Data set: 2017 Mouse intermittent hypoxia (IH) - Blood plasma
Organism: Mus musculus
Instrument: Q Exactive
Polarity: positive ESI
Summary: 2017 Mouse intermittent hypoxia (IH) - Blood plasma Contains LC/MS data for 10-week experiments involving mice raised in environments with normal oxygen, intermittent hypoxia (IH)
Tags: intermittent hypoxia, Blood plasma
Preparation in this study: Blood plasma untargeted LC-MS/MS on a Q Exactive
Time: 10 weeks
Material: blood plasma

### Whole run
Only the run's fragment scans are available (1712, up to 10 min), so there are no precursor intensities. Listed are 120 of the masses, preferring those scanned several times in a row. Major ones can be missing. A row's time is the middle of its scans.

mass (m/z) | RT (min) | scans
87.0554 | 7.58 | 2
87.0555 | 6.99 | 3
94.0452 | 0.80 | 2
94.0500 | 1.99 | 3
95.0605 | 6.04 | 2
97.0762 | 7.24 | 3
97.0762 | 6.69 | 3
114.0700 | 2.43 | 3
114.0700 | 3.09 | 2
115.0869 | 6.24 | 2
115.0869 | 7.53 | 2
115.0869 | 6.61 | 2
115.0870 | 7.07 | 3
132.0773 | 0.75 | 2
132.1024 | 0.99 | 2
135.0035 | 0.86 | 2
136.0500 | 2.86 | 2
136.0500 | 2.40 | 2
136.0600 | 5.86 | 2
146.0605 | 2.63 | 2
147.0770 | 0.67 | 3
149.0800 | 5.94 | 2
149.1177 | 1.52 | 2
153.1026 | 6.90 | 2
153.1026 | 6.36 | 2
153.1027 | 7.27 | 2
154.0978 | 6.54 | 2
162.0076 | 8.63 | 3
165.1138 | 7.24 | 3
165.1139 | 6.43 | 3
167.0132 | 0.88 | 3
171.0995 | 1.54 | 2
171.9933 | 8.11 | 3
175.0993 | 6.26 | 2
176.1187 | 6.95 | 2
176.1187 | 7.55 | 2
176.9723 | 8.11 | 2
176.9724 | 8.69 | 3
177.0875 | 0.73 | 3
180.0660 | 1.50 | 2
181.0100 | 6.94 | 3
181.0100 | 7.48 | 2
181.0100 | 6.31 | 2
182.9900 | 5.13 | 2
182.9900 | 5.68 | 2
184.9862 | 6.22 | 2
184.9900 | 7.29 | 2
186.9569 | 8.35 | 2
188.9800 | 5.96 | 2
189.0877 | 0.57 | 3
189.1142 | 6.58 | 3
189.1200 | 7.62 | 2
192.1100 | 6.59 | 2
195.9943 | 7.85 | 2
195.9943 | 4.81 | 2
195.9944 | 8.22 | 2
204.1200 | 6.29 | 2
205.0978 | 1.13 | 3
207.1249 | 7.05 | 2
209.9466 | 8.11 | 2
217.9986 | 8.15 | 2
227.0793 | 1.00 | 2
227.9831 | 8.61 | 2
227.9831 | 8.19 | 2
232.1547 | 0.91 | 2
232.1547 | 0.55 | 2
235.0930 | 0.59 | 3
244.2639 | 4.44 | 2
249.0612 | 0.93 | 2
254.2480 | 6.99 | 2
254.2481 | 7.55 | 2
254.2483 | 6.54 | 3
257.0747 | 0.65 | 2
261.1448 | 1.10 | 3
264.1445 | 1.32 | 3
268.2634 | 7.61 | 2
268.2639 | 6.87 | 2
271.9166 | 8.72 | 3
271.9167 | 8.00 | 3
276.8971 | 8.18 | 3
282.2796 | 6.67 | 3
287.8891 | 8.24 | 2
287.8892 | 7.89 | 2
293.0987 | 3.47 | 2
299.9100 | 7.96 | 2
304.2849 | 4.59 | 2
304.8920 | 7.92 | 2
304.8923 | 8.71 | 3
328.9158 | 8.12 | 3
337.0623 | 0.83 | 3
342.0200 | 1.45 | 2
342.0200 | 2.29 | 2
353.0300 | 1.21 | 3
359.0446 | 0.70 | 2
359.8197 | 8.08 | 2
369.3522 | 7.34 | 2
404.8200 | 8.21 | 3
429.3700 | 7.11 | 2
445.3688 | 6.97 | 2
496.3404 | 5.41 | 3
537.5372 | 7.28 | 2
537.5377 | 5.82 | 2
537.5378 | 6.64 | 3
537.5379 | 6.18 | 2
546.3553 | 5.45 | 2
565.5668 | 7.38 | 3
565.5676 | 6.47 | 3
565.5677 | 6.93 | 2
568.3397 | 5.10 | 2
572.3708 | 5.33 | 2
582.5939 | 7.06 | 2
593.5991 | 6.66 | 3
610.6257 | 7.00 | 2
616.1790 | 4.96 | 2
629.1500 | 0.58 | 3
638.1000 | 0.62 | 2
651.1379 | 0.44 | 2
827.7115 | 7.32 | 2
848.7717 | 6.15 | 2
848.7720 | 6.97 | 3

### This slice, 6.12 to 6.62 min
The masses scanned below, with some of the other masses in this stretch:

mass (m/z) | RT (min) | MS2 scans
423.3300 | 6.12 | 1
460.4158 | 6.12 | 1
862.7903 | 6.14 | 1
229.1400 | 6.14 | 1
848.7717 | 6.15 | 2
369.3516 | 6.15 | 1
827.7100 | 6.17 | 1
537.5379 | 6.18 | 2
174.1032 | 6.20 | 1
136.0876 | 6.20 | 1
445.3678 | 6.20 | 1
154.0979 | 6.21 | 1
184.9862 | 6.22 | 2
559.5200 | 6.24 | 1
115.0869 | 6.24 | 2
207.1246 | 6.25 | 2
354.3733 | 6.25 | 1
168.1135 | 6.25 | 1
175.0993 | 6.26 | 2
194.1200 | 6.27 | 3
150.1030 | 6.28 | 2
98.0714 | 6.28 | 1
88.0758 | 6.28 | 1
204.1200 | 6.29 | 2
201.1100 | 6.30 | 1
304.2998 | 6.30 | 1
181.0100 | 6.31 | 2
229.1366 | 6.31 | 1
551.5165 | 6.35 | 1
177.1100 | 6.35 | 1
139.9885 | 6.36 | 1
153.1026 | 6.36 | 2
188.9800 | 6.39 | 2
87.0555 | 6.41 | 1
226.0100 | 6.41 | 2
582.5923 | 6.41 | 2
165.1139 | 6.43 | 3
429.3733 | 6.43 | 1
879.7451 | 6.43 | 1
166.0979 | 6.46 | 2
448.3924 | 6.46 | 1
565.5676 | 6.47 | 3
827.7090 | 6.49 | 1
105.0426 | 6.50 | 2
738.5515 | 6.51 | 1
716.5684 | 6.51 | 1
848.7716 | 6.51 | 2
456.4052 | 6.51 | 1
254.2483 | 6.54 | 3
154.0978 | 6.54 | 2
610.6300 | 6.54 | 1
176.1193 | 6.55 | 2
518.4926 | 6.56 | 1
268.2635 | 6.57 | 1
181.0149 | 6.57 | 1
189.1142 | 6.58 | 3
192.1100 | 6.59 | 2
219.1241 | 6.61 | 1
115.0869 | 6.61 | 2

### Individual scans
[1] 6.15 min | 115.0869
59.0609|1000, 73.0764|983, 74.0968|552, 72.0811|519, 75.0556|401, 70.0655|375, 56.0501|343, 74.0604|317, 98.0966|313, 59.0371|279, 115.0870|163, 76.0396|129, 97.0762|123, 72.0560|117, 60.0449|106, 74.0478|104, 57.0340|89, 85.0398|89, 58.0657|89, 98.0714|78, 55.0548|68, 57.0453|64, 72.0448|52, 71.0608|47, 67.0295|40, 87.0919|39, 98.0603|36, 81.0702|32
Composition C5H11N2O+; not identified further.
Assigned peaks:
- 55.0548: C4H7+ (loss of CH4N2O)
- 56.0501: C3H6N+ (loss of C2H5NO)
- 57.0340: C3H5O+ (loss of C2H6N2)
- 57.0453: C2H5N2+ (loss of C3H6O)
- 58.0657: C3H8N+ (loss of C2H3NO)
- 59.0609: C2H7N2+ (loss of C3H4O)
- 60.0449: C2H6NO+ (loss of C3H5N)
- 70.0655: C4H8N+ (loss of CH3NO)
- 71.0608: C3H7N2+ (loss of C2H4O)
- 72.0448: C3H6NO+ (loss of C2H5N)
- 72.0811: C4H10N+ (loss of HNCO)
- 73.0764: C3H9N2+ (loss of C2H2O)
- 74.0604: C3H8NO+ (loss of C2H3N)
- 75.0556: C2H7N2O+ (loss of C3H4)
- 85.0398: C3H5N2O+ (loss of C2H6)
- 97.0762: C5H9N2+ (loss of H2O)
- 115.0870: C5H11N2O+ (precursor)

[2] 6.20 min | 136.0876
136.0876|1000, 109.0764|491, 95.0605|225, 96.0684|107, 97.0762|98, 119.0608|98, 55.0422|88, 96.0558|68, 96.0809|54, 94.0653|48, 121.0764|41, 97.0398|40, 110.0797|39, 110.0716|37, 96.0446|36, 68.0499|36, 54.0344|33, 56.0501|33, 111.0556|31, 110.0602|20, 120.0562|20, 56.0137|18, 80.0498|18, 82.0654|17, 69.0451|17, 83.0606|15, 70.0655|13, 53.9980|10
Composition C7H10N3+; not identified further.
Assigned peaks:
- 54.0344: C3H4N+ (loss of C4H6N2)
- 56.0501: C3H6N+ (loss of C4H4N2)
- 68.0499: C4H6N+ (loss of C3H4N2)
- 94.0653: C6H8N+ (loss of CH2N2)
- 95.0605: C5H7N2+ (loss of C2H3N)
- 96.0558: C4H6N3+ (loss of C3H4)
- 96.0809: C6H10N+ (loss of CN2)
- 97.0762: C5H9N2+ (loss of C2HN)
- 109.0764: C6H9N2+ (loss of HCN)
- 110.0716: C5H8N3+ (loss of C2H2)
- 119.0608: C7H7N2+ (loss of NH3)
- 136.0876: C7H10N3+ (precursor)

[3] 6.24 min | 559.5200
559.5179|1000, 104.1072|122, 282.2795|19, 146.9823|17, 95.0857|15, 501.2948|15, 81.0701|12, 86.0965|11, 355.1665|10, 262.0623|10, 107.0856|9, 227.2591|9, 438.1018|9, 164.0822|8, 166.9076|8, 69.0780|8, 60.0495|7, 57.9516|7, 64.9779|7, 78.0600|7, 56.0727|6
Tentatively N-[2-(hexadecanoylamino)ethyl]hexadecanamide, CCCCCCCCCCCCCCCC(=O)NCCNC(=O)CCCCCCCCCCCCCCC or a related isomer (C34H68N2O2, [M+Na]+). Likely class: Fatty Acyls. This ion alone may not settle the call.
Assigned peaks:
- 81.0701: C6H9+
- 86.0965: C5H12N+
- 95.0857: C7H11+
- 104.1072: C5H14NO+
- 107.0856: C8H11+
- 282.2795: C18H36NO+
- 559.5179: C34H68N2NaO2+ (precursor)

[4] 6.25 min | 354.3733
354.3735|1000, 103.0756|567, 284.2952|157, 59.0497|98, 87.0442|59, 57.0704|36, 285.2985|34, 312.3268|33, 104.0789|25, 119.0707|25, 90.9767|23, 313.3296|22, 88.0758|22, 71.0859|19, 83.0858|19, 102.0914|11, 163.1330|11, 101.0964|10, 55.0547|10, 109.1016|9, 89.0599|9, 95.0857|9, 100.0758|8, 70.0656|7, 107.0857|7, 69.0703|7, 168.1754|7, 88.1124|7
Composition C23H48NO+; not identified further.

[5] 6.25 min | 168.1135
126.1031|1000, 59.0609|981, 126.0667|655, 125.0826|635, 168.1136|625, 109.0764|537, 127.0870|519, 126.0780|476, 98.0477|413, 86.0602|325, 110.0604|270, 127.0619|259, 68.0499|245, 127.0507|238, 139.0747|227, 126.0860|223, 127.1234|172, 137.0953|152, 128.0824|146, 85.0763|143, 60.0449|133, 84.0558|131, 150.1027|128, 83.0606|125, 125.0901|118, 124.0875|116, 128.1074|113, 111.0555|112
Composition C8H14N3O+; not identified further.
Assigned peaks:
- 59.0609: C2H7N2+
- 60.0449: C2H6NO+
- 68.0499: C4H6N+
- 83.0606: C4H7N2+ (loss of C4H7NO)
- 84.0558: C3H6N3+ (loss of C5H8O)
- 85.0763: C4H9N2+ (loss of C4H5NO)
- 86.0602: C4H8NO+ (loss of C4H6N2)
- 109.0764: C6H9N2+ (loss of C2H5NO)
- 110.0604: C6H8NO+ (loss of C2H6N2)
- 111.0555: C5H7N2O+ (loss of C3H7N)
- 124.0875: C6H10N3+ (loss of C2H4O)
- 126.0667: C5H8N3O+ (loss of C3H6)
- 126.1031: C6H12N3+ (loss of C2H2O)
- 127.0870: C6H11N2O+ (loss of C2H3N)
- 128.0824: C5H10N3O+ (loss of C3H4)
- 128.1074: C7H14NO+ (loss of CN2)
- 137.0953: C7H11N3+•
- 139.0747: C6H9N3O+•
- 150.1027: C8H12N3+ (loss of H2O)
- 168.1136: C8H14N3O+ (precursor)

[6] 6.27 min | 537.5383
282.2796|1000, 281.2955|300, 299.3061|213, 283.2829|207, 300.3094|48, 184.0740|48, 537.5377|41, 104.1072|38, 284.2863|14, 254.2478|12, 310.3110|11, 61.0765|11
Appears at about the same time as scan 3, and together they fit one molecule, C34H68N2O2, as [M+Na]+ there and [M+H]+ here. Tentatively N-[2-(hexadecanoylamino)ethyl]hexadecanamide, CCCCCCCCCCCCCCCC(=O)NCCNC(=O)CCCCCCCCCCCCCCC or a related isomer (C34H68N2O2, [M+H]+).
Assigned peaks:
- 281.2955: C18H37N2+
- 282.2796: C18H36NO+
- 299.3061: C18H39N2O+
- 537.5377: C34H69N2O2+ (precursor)

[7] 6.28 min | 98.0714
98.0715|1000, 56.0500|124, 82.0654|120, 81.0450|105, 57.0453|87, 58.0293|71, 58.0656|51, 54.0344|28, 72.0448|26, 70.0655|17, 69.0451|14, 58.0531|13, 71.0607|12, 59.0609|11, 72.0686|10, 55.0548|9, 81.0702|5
Composition C4H8N3+; not identified further.
Assigned peaks:
- 54.0344: C3H4N+ (loss of CH4N2)
- 56.0500: C3H6N+ (loss of CH2N2)
- 57.0453: C2H5N2+ (loss of C2H3N)
- 58.0656: C3H8N+ (loss of CN2)
- 59.0609: C2H7N2+ (loss of C2HN)
- 69.0451: C3H5N2+ (loss of CH3N)
- 71.0607: C3H7N2+ (loss of HCN)
- 81.0450: C4H5N2+ (loss of NH3)
- 98.0715: C4H8N3+ (precursor)

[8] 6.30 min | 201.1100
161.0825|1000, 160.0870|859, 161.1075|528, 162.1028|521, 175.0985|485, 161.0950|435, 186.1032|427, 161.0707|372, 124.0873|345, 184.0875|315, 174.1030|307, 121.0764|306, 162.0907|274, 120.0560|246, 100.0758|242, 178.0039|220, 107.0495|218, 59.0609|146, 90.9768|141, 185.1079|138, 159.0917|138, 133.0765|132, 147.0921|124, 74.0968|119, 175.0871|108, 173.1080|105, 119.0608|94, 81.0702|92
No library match. No confident formula. Small ions: 162.1028 C9H12N3+, 147.0921 C9H11N2+, 133.0765 C8H9N2+, 124.0873 C6H10N3+, 121.0764 C7H9N2+, 120.0560 C6H6N3+, 119.0608 C7H7N2+, 59.0609 C2H7N2+.

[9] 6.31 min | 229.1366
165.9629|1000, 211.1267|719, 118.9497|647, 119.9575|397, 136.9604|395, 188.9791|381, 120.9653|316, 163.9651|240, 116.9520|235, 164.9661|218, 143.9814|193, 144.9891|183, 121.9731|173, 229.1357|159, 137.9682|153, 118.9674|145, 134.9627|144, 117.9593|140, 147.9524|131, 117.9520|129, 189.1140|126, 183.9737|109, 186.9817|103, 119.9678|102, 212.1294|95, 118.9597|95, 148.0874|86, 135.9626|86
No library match. No confident formula. Losses from the precursor: H2O to 211.1267.

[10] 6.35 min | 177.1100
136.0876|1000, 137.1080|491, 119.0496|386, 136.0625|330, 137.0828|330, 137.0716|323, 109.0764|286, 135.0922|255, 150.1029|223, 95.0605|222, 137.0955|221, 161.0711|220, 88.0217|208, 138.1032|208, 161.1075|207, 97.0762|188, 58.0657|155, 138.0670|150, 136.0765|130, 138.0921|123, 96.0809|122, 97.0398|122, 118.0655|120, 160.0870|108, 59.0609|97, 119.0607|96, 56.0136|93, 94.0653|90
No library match. No confident formula. Small ions: 138.1032 C7H12N3+, 109.0764 C6H9N2+, 97.0762 C5H9N2+, 96.0809 C6H10N+, 95.0605 C5H7N2+, 94.0653 C6H8N+, 59.0609 C2H7N2+, 58.0657 C3H8N+.

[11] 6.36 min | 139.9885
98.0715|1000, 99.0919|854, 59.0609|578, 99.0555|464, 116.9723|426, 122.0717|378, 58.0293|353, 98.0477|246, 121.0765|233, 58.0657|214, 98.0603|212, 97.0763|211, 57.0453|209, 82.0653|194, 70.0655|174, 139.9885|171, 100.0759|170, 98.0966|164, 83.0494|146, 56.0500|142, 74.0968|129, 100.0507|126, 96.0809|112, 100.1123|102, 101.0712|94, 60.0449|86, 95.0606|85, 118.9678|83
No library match. No confident formula.

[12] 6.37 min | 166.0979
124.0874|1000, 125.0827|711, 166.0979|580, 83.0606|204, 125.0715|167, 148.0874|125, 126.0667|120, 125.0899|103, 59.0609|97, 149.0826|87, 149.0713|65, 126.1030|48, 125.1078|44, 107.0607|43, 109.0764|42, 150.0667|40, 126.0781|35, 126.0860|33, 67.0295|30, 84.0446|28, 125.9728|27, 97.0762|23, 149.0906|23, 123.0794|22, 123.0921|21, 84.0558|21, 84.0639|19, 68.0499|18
Ion C8H12N3O+, likely [M+H]+ of C8H11N3O; structure open.
Assigned peaks:
- 59.0609: C2H7N2+
- 83.0606: C4H7N2+ (loss of C4H5NO)
- 107.0607: C6H7N2+ (loss of C2H5NO)
- 109.0764: C6H9N2+ (loss of C2H3NO)
- 124.0874: C6H10N3+ (loss of C2H2O)
- 125.0715: C6H9N2O+ (loss of C2H3N)
- 126.0667: C5H8N3O+ (loss of C3H4)
- 148.0874: C8H10N3+ (loss of H2O)
- 149.0713: C8H9N2O+ (loss of NH3)
- 166.0979: C8H12N3O+ (precursor)
Ranked candidates for C8H11N3O [M+H]+:
- N-(2,5-dimethylpyrimidin-4-yl)acetamide, CC(=O)Nc1nc(C)ncc1C (in silico) 9%
- CC(=O)Nc1cnc(C)nc1C (in silico) 4%
- CC(=O)Nc1nc(C)cnc1C (in silico) 4%
- something else 83%

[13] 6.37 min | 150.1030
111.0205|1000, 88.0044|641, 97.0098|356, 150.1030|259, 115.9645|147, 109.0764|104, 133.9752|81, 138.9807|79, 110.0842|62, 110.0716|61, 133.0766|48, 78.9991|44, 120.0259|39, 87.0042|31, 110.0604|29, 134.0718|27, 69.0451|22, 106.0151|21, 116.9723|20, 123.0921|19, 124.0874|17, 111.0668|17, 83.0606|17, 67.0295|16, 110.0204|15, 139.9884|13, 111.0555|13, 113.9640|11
Ion formula probably C8H12N3+. This spectrum alone may not be enough to confirm it. Much of the strong signal is not assigned to this ion.

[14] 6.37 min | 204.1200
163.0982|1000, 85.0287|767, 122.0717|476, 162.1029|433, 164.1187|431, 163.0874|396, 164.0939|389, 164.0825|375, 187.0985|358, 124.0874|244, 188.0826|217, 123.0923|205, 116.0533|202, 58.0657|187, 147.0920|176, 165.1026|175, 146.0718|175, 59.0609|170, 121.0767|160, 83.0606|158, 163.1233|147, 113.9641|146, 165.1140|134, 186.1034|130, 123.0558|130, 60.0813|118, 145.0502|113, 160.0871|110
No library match. No confident formula. Small ions: 60.0813 C3H10N+.

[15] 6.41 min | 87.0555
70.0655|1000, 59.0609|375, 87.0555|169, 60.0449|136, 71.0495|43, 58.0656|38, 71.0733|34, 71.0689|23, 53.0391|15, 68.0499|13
Ion C3H7N2O+, likely [M+H]+ of C3H6N2O; structure open.

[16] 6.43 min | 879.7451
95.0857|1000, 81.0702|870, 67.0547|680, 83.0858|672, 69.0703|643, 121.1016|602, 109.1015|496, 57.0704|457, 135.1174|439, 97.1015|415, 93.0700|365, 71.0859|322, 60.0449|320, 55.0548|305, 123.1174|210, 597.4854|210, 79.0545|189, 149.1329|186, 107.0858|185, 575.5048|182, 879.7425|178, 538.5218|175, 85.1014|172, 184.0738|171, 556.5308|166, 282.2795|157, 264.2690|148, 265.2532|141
Ion formula probably C55H100NaO6+.
Assigned peaks:
- 55.0548: C4H7+
- 57.0704: C4H9+
- 67.0547: C5H7+
- 69.0703: C5H9+
- 71.0859: C5H11+
- 79.0545: C6H7+
- 81.0702: C6H9+
- 83.0858: C6H11+
- 85.1014: C6H13+
- 93.0700: C7H9+
- 95.0857: C7H11+
- 97.1015: C7H13+
- 107.0858: C8H11+
- 109.1015: C8H13+
- 121.1016: C9H13+
- 123.1174: C9H15+
- 135.1174: C10H15+
- 149.1329: C11H17+
- 265.2532: C18H33O+
- 597.4854: C37H66NaO4+
- 879.7425: C55H100NaO6+ (precursor)

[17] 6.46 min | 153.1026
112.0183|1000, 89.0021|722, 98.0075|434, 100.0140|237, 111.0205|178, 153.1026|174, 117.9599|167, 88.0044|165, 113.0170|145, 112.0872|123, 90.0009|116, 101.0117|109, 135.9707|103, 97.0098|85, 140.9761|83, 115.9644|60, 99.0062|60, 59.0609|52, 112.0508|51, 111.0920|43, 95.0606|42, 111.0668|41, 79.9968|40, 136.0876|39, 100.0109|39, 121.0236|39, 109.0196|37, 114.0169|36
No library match. No confident formula. Small ions: 112.0872 C5H10N3+, 59.0609 C2H7N2+.

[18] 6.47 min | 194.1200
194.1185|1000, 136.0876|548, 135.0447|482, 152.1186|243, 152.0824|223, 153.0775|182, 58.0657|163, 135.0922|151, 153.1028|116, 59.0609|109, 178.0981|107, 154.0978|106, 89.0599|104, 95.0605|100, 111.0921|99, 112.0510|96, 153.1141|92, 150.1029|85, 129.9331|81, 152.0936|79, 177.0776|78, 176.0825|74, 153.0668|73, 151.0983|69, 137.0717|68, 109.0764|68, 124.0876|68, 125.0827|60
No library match. No confident formula. Small ions: 89.0599 C4H9O2+, 58.0657 C3H8N+. Possible markers: 89.0599 (polyethylene glycol unit).

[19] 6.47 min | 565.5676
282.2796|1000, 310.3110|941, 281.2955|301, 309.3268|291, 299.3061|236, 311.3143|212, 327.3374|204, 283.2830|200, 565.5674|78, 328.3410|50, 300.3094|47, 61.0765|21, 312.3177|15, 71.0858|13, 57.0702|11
[M+H]+ of C36H72N2O2; probably N-[2-(hexadecanoylamino)ethyl]octadecanamide, CCCCCCCCCCCCCCCCCC(=O)NCCNC(=O)CCCCCCCCCCCCCCC or a near isomer.
Assigned peaks:
- 281.2955: C18H37N2+
- 282.2796: C18H36NO+
- 299.3061: C18H39N2O+
- 309.3268: C20H41N2+
- 310.3110: C20H40NO+
- 327.3374: C20H43N2O+
- 565.5674: C36H73N2O2+ (precursor)

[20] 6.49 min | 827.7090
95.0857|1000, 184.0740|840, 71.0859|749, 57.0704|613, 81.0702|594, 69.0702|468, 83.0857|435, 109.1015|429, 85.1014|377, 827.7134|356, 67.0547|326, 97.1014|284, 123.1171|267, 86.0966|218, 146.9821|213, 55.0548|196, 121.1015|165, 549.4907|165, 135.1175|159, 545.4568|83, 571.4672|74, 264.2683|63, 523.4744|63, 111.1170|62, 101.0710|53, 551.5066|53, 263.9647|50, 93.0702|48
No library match. No confident formula. Small ions: 135.1175 C10H15+, 123.1171 C9H15+, 121.1015 C9H13+, 111.1170 C8H15+, 109.1015 C8H13+, 101.0710 C4H9N2O+, 97.1014 C7H13+, 95.0857 C7H11+, 86.0966 C5H12N+, 85.1014 C6H13+, 83.0857 C6H11+, 81.0702 C6H9+, 71.0859 C5H11+, 69.0702 C5H9+, 67.0547 C5H7+, 57.0704 C4H9+, 55.0548 C4H7+.

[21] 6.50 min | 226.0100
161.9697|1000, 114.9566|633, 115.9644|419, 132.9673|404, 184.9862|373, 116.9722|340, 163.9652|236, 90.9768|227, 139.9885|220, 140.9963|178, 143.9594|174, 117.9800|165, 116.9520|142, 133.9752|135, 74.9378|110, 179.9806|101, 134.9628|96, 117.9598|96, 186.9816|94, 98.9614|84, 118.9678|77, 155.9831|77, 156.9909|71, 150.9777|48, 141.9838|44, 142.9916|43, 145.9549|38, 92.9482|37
Reads as inorganic or metal-containing ion.

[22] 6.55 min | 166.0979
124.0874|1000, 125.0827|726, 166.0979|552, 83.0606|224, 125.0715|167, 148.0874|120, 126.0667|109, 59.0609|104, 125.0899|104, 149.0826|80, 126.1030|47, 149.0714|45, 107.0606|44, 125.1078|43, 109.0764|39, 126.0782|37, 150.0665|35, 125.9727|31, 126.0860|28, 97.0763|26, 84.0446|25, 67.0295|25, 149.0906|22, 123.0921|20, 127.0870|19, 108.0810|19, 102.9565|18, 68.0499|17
Ion C8H12N3O+, likely [M+H]+ of C8H11N3O; structure open.
Assigned peaks:
- 59.0609: C2H7N2+
- 83.0606: C4H7N2+ (loss of C4H5NO)
- 107.0606: C6H7N2+ (loss of C2H5NO)
- 124.0874: C6H10N3+ (loss of C2H2O)
- 125.0715: C6H9N2O+ (loss of C2H3N)
- 126.0667: C5H8N3O+ (loss of C3H4)
- 148.0874: C8H10N3+ (loss of H2O)
- 149.0714: C8H9N2O+ (loss of NH3)
- 166.0979: C8H12N3O+ (precursor)
Ranked candidates for C8H11N3O [M+H]+:
- N-(2,5-dimethylpyrimidin-4-yl)acetamide, CC(=O)Nc1nc(C)ncc1C (in silico) 9%
- CC(=O)Nc1cnc(C)nc1C (in silico) 4%
- CC(=O)Nc1nc(C)cnc1C (in silico) 4%
- something else 83%

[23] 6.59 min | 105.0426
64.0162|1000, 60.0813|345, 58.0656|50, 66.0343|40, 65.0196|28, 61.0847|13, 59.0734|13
Ion formula probably C4H6N2Na+. This ion alone may not settle the call.
Assigned peaks:
- 64.0162: C2H3NNa+ (loss of C2H3N)

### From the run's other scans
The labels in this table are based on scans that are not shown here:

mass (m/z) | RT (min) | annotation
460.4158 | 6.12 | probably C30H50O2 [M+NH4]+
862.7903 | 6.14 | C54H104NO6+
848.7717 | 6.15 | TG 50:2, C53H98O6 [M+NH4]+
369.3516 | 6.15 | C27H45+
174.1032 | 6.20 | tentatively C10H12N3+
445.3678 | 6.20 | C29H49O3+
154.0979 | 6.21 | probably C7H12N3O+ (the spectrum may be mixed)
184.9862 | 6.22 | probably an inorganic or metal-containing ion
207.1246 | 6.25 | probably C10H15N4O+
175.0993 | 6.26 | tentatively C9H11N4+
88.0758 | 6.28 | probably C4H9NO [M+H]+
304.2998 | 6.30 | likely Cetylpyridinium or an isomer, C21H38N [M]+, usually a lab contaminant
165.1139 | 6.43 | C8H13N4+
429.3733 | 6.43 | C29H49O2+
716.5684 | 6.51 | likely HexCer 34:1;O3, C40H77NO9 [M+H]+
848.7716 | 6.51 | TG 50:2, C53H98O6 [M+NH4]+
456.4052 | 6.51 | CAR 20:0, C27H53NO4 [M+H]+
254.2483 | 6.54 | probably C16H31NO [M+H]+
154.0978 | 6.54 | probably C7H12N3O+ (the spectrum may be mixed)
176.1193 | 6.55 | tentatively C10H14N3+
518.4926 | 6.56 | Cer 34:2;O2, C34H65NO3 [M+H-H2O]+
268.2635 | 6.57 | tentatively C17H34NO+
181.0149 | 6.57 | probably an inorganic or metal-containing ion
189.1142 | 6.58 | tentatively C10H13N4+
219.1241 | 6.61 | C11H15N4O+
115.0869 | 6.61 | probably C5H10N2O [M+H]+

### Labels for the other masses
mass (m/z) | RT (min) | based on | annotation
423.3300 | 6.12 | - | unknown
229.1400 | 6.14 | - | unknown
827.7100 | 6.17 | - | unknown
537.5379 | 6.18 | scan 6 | tentatively N-[2-(hexadecanoylamino)ethyl]hexadecanamide or an isomer, C34H68N2O2 [M+H]+, usually a lab contaminant
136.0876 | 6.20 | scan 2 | C7H10N3+
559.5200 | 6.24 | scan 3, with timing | probably [M+Na]+ of the molecule that gives 537.5379 (tentatively N-[2-(hexadecanoylamino)ethyl]hexadecanamide or an isomer), usually a lab contaminant
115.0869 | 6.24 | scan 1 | C5H11N2O+
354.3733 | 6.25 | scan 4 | probably C23H48NO+
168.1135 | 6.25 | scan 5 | C8H14N3O+
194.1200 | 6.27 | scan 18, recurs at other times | unknown (perhaps background, or a peak's tail)
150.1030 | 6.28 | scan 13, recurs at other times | tentatively C8H12N3+ (the spectrum may be mixed) (perhaps background, or a peak's tail)
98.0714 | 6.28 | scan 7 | C4H8N3+
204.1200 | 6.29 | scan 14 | unknown
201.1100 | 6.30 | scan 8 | unknown
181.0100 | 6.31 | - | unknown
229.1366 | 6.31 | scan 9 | unknown
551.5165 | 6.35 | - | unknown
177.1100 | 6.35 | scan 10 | unknown
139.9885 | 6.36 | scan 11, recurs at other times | unknown (perhaps background, or a peak's tail)
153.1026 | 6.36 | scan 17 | unknown
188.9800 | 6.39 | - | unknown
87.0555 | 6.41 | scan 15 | probably C3H6N2O [M+H]+
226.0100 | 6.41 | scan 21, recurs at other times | probably an inorganic or metal-containing ion (perhaps background, or a peak's tail)
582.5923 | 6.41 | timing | probably [M+NH4]+ of the molecule that gives 565.5676 (likely N-[2-(hexadecanoylamino)ethyl]octadecanamide or an isomer), usually a lab contaminant
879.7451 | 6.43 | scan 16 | tentatively C55H100NaO6+
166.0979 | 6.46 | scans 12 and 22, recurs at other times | probably C8H11N3O [M+H]+ (perhaps background, or a peak's tail)
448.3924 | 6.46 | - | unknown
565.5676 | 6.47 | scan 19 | likely N-[2-(hexadecanoylamino)ethyl]octadecanamide or an isomer, C36H72N2O2 [M+H]+, usually a lab contaminant
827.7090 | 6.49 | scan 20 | unknown
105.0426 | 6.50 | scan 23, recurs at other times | tentatively C4H6N2Na+ (perhaps background, or a peak's tail)
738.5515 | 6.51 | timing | probably [M+Na]+ of the molecule that gives 716.5684 (likely HexCer 34:1;O3)
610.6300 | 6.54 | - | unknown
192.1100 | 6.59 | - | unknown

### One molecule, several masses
- At 6.18 min, 2 masses probably come from one molecule, tentatively N-[2-(hexadecanoylamino)ethyl]hexadecanamide or an isomer (C34H68N2O2), usually a lab contaminant: 537.5379 [M+H]+ and 559.5200 [M+Na]+.
- At 6.47 min, 2 masses probably come from one molecule, likely N-[2-(hexadecanoylamino)ethyl]octadecanamide or an isomer (C36H72N2O2), usually a lab contaminant: 565.5676 [M+H]+ and 582.5923 [M+NH4]+.
- At 6.51 min, 2 masses probably come from one molecule, likely HexCer 34:1;O3 (C40H77NO9): 716.5684 [M+H]+ and 738.5515 [M+Na]+.